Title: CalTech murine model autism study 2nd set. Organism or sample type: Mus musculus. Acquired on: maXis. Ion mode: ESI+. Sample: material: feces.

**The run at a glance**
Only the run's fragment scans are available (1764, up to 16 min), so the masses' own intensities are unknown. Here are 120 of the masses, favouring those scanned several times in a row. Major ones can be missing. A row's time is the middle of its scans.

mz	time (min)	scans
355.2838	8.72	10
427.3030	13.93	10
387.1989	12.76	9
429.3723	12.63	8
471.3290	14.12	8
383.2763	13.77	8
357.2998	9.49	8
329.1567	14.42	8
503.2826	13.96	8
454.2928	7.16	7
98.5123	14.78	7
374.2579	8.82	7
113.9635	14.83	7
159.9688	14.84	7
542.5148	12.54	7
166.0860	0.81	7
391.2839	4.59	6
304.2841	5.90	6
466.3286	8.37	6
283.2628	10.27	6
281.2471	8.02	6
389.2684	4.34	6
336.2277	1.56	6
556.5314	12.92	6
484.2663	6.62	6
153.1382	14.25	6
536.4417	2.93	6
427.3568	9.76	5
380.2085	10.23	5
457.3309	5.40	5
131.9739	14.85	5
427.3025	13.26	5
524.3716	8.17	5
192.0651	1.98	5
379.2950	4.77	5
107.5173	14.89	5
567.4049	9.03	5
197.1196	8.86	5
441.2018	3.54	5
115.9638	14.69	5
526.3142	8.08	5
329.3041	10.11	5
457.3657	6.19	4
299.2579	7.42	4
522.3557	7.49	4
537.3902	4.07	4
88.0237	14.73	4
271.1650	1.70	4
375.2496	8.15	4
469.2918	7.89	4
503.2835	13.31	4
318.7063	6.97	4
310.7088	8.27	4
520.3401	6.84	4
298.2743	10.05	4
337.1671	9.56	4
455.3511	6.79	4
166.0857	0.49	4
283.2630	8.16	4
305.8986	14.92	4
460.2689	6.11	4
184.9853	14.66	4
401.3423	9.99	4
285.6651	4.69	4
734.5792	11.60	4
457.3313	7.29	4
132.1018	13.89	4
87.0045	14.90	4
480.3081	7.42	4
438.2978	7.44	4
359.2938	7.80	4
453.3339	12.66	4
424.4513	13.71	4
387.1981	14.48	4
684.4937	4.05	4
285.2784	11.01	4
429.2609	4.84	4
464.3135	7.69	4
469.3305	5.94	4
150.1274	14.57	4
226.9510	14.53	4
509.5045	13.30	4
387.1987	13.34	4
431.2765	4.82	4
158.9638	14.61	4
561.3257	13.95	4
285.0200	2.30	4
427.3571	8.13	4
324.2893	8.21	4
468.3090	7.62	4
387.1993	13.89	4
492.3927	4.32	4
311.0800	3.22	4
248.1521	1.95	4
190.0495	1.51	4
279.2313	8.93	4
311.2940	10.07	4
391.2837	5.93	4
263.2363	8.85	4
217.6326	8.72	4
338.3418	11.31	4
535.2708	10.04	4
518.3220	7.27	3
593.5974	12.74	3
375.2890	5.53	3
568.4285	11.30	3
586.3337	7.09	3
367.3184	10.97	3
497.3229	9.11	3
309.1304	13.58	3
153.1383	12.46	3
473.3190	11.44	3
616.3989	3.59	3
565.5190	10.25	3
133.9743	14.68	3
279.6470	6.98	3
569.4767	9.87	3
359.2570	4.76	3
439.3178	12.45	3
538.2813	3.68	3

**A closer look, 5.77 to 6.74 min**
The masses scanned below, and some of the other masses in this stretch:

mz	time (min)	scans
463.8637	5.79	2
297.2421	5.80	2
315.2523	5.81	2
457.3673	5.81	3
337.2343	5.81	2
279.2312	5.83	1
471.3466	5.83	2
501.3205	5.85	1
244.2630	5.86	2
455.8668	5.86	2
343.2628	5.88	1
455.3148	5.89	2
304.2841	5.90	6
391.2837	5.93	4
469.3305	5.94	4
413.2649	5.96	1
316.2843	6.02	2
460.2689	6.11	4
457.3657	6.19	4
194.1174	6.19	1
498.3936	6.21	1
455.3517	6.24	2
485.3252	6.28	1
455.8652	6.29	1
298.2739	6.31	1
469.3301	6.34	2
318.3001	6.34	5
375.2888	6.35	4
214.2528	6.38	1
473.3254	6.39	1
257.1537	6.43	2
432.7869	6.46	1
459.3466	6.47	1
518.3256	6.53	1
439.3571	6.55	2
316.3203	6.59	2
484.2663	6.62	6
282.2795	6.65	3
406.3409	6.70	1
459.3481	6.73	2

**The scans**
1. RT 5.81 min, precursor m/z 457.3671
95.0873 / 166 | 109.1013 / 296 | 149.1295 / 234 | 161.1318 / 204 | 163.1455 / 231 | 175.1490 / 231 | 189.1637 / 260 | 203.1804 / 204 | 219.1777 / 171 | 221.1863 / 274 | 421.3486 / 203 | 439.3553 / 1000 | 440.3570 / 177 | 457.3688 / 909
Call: Ion formula C30H49O3+; adduct and structure open.

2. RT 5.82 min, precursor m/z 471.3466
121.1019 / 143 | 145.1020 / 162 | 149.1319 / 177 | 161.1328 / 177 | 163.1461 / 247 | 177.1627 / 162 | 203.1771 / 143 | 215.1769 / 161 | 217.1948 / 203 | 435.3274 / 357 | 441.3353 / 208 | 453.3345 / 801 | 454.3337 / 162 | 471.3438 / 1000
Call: Ion formula C30H47O4+; adduct and structure open.

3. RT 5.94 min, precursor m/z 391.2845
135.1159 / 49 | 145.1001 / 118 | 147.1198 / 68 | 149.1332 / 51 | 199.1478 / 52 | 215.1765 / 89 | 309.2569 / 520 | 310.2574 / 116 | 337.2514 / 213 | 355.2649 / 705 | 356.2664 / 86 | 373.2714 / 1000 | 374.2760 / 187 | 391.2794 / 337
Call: C24H38O4, [M+H]+: 12-Ketolithocholic acid or an isomer (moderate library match). CC(CCC(=O)O)C1CCC2C3CCC4CC(O)CCC4(C)C3CC(=O)C12C. Class: Lipids and lipid-like molecules / Steroids and steroid derivatives.

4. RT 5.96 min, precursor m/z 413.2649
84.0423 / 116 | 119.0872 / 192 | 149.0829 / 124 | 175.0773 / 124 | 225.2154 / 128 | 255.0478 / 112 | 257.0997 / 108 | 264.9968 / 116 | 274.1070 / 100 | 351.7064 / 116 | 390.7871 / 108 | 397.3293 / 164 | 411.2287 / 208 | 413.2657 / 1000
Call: Elutes with scan 3, and together they fit one molecule, C24H38O4, as [M+H]+ there and [M+Na]+ here. That would make the ion C24H38NaO4+.

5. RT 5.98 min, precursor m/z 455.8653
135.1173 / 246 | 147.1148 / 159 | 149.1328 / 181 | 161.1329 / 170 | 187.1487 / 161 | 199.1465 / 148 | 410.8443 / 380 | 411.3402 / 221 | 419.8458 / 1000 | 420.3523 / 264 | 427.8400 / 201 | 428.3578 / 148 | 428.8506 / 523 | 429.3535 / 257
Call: Neutral losses: 2 H2O to 419.8458, CH3NO to 410.8443. By mass alone: 161.1329 C12H17+, 149.1328 C11H17+, 135.1173 C10H15+. No confident formula. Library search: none.

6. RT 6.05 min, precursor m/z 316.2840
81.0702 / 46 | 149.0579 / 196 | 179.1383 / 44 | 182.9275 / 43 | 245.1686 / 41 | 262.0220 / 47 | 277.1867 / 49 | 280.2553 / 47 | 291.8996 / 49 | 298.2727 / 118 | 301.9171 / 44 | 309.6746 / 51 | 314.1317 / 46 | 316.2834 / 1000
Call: Neutral losses: H2O to 298.2727. Ion formula C18H38NO3+; adduct and structure open. This scan alone may not settle the call.

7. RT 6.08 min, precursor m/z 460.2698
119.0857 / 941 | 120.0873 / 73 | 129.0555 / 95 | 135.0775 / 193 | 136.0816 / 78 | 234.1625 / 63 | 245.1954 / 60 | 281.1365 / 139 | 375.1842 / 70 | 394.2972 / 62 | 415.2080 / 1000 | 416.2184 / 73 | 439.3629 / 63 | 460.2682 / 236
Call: Best ion formula, uncertain: C26H38NO6+. This scan alone may not settle the call.

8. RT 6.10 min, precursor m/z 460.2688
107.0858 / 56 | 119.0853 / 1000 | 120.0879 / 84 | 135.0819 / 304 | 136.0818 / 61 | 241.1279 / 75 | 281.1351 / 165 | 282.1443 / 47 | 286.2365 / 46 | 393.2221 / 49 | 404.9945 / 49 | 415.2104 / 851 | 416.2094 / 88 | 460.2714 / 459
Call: Neutral losses: C2H7N to 415.2104. Best ion formula, uncertain: C26H38NO6+. This scan alone may not settle the call.

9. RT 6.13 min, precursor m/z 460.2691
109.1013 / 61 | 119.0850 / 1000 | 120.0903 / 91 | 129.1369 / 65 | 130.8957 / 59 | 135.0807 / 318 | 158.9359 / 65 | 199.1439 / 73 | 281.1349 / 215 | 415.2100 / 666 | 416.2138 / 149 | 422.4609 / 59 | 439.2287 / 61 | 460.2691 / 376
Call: Neutral losses: C2H7N to 415.2100. Best ion formula, uncertain: C26H38NO6+. This scan alone may not settle the call.

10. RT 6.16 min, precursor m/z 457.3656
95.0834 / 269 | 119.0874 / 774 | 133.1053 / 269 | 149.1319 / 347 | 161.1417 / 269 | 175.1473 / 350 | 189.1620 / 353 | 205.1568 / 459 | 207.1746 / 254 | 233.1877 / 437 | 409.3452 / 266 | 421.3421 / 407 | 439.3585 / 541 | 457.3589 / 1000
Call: No confident formula. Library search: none.

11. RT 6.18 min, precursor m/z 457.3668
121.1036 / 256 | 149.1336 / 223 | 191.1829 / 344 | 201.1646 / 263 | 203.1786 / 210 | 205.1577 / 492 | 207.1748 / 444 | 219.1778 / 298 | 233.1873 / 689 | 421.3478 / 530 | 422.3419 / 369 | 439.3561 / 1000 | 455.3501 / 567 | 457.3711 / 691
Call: Neutral losses: H2O to 439.3561, 2 H2O to 421.3478. Ion formula C30H49O3+; adduct and structure open.

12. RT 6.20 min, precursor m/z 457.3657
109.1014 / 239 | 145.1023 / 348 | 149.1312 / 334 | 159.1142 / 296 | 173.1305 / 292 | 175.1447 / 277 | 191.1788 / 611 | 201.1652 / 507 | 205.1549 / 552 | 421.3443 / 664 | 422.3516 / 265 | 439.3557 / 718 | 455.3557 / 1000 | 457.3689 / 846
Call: Neutral losses: H2O to 439.3557, 2 H2O to 421.3443. Best ion formula, uncertain: C30H49O3+.

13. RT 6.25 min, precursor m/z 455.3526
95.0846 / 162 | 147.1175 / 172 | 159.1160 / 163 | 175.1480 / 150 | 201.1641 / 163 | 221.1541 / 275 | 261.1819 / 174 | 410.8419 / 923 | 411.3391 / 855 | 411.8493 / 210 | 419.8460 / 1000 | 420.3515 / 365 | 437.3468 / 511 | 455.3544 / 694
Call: Ion formula C30H47O3+; adduct and structure open. This scan alone may not settle the call. Much of the strong signal is not assigned to this ion.

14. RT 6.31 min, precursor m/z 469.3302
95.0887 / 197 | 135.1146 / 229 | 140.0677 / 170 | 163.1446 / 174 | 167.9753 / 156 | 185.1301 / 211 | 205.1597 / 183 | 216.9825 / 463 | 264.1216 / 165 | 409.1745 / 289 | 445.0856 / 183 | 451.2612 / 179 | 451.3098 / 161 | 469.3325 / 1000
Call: Best ion formula, uncertain: C30H45O4+. This scan alone may not settle the call. Much of the strong signal is not assigned to this ion.

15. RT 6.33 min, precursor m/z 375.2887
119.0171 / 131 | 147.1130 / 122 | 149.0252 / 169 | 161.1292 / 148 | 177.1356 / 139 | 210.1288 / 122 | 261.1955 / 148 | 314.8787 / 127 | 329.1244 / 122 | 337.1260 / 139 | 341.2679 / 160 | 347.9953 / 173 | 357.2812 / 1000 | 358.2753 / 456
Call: Best ion formula, uncertain: C24H39O3+. Much of the strong signal is not assigned to this ion.

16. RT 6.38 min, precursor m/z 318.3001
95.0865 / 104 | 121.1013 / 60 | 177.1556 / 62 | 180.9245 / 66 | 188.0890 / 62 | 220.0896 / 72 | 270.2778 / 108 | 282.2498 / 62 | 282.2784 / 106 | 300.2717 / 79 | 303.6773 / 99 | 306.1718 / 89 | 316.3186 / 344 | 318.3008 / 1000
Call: Neutral losses: 2 H2O to 282.2784. Best ion formula, uncertain: C18H40NO3+.

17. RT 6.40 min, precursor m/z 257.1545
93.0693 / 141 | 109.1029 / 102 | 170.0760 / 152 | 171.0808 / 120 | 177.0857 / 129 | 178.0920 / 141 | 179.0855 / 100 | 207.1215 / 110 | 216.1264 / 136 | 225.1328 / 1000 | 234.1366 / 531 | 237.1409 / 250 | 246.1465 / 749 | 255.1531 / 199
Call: No confident formula. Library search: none.

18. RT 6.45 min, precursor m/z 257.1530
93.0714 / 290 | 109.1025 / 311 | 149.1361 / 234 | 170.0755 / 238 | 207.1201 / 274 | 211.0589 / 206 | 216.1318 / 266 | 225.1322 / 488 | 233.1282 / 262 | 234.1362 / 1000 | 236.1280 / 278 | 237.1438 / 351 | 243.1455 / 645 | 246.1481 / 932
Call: By mass alone: 109.1025 C8H13+. No confident formula. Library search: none.

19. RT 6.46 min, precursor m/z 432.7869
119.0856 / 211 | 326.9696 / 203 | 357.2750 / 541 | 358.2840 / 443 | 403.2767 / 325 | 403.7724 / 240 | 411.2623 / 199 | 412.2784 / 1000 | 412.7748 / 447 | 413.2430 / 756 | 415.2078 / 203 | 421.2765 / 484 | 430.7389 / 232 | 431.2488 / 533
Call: By mass alone: 119.0856 C9H11+. No confident formula. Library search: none.

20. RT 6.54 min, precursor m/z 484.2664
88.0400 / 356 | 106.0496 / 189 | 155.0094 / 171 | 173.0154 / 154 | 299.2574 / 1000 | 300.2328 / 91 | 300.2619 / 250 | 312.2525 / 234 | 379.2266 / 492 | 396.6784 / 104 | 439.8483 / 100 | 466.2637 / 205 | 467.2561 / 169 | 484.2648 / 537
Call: Probably LPS 15:0, C21H42NO9P, as [M+H]+. This scan alone may not settle the call.

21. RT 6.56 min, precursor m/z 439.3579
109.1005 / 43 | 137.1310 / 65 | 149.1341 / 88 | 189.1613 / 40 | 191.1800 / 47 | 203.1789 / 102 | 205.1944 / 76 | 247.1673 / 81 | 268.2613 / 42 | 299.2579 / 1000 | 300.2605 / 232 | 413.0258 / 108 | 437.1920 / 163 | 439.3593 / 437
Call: Ion formula C30H47O2+; adduct and structure open. This scan alone may not settle the call. Much of the strong signal is not assigned to this ion.

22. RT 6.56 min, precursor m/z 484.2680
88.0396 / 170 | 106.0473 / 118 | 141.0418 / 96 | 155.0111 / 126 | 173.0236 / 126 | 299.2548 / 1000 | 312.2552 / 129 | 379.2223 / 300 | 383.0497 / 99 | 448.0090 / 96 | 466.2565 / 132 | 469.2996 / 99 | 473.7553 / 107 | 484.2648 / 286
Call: Neutral losses: H2O to 466.2565. Best ion formula, uncertain: C21H43NO9P+.

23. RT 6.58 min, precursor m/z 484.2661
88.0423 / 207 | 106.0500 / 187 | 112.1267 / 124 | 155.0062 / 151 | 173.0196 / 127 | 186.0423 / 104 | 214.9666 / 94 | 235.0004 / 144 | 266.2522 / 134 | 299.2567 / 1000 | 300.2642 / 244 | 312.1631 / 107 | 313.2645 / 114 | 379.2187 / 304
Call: Probably LPS 15:0, C21H42NO9P, as [M+H]+.

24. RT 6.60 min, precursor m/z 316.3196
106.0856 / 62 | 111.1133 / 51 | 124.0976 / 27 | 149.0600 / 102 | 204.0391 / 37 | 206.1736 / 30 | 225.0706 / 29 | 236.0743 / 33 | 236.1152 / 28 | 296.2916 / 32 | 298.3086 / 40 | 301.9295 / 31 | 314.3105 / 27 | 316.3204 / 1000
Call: Neutral losses: H2O to 298.3086. Best ion formula, uncertain: C19H42NO2+. This scan alone may not settle the call.

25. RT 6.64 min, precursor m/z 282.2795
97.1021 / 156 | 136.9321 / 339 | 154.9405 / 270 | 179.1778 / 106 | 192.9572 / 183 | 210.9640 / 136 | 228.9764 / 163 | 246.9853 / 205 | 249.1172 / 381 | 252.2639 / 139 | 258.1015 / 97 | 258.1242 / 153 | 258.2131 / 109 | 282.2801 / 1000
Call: Best ion formula, uncertain: C18H36NO+. Much of the strong signal is not assigned to this ion.

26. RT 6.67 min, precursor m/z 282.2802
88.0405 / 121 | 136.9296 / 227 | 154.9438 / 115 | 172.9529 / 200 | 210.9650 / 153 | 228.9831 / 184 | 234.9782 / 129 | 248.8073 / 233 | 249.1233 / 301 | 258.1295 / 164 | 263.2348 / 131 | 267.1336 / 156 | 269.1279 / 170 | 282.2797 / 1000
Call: Best ion formula, uncertain: C18H36NO+. This scan alone may not settle the call. Much of the strong signal is not assigned to this ion.

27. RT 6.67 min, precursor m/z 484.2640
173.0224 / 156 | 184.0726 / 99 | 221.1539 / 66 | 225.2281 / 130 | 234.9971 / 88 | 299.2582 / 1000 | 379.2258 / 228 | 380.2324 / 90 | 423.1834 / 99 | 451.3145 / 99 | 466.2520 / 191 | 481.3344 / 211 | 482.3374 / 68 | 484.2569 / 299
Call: Neutral losses: H2O to 466.2520. Best ion formula, uncertain: C21H43NO9P+. This scan alone may not settle the call.

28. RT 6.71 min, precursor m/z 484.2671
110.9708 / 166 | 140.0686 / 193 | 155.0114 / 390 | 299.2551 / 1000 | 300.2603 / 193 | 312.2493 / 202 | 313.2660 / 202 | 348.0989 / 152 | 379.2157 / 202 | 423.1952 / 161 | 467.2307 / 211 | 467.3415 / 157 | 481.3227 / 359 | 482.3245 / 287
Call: Best ion formula, uncertain: C21H43NO9P+. This scan alone may not settle the call.

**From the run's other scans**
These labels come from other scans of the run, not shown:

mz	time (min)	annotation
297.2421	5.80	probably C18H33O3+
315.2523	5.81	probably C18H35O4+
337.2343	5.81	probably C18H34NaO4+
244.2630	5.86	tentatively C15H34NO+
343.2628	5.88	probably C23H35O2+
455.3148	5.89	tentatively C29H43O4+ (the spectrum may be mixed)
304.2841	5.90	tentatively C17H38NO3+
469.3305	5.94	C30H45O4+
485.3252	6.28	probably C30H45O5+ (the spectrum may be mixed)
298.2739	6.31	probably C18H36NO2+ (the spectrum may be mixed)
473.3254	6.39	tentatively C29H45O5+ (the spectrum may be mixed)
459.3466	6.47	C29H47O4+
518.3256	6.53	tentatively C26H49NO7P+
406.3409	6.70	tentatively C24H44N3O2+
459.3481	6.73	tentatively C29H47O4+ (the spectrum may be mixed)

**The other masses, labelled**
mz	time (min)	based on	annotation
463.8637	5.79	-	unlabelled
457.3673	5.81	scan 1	C30H49O3+
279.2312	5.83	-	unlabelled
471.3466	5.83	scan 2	C30H47O4+
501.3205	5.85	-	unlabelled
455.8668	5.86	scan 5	unlabelled
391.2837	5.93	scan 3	tentatively 12-Ketolithocholic acid or an isomer, C24H38O4 [M+H]+
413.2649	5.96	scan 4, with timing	probably [M+Na]+ of the molecule that gives 391.2837 (tentatively 12-Ketolithocholic acid or an isomer)
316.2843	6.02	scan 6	probably C18H38NO3+
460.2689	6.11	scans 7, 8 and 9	tentatively C26H38NO6+
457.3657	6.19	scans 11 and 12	probably C30H49O3+
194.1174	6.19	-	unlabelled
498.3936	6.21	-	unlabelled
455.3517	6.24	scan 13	probably C30H47O3+ (the spectrum may be mixed)
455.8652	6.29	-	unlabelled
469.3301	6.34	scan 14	tentatively C30H45O4+ (the spectrum may be mixed)
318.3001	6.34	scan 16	tentatively C18H40NO3+
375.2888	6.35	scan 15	tentatively C24H39O3+ (the spectrum may be mixed)
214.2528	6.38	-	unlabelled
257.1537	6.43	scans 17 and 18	unlabelled
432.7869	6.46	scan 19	unlabelled
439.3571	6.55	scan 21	probably C30H47O2+ (the spectrum may be mixed)
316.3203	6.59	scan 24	tentatively C19H42NO2+
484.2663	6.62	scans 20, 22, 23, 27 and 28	likely LPS 15:0, C21H42NO9P [M+H]+
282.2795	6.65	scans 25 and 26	tentatively C18H36NO+ (the spectrum may be mixed)

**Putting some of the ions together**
- At 5.93 min, 2 masses probably come from one molecule, tentatively 12-Ketolithocholic acid or an isomer (C24H38O4): 391.2837 [M+H]+ and 413.2649 [M+Na]+.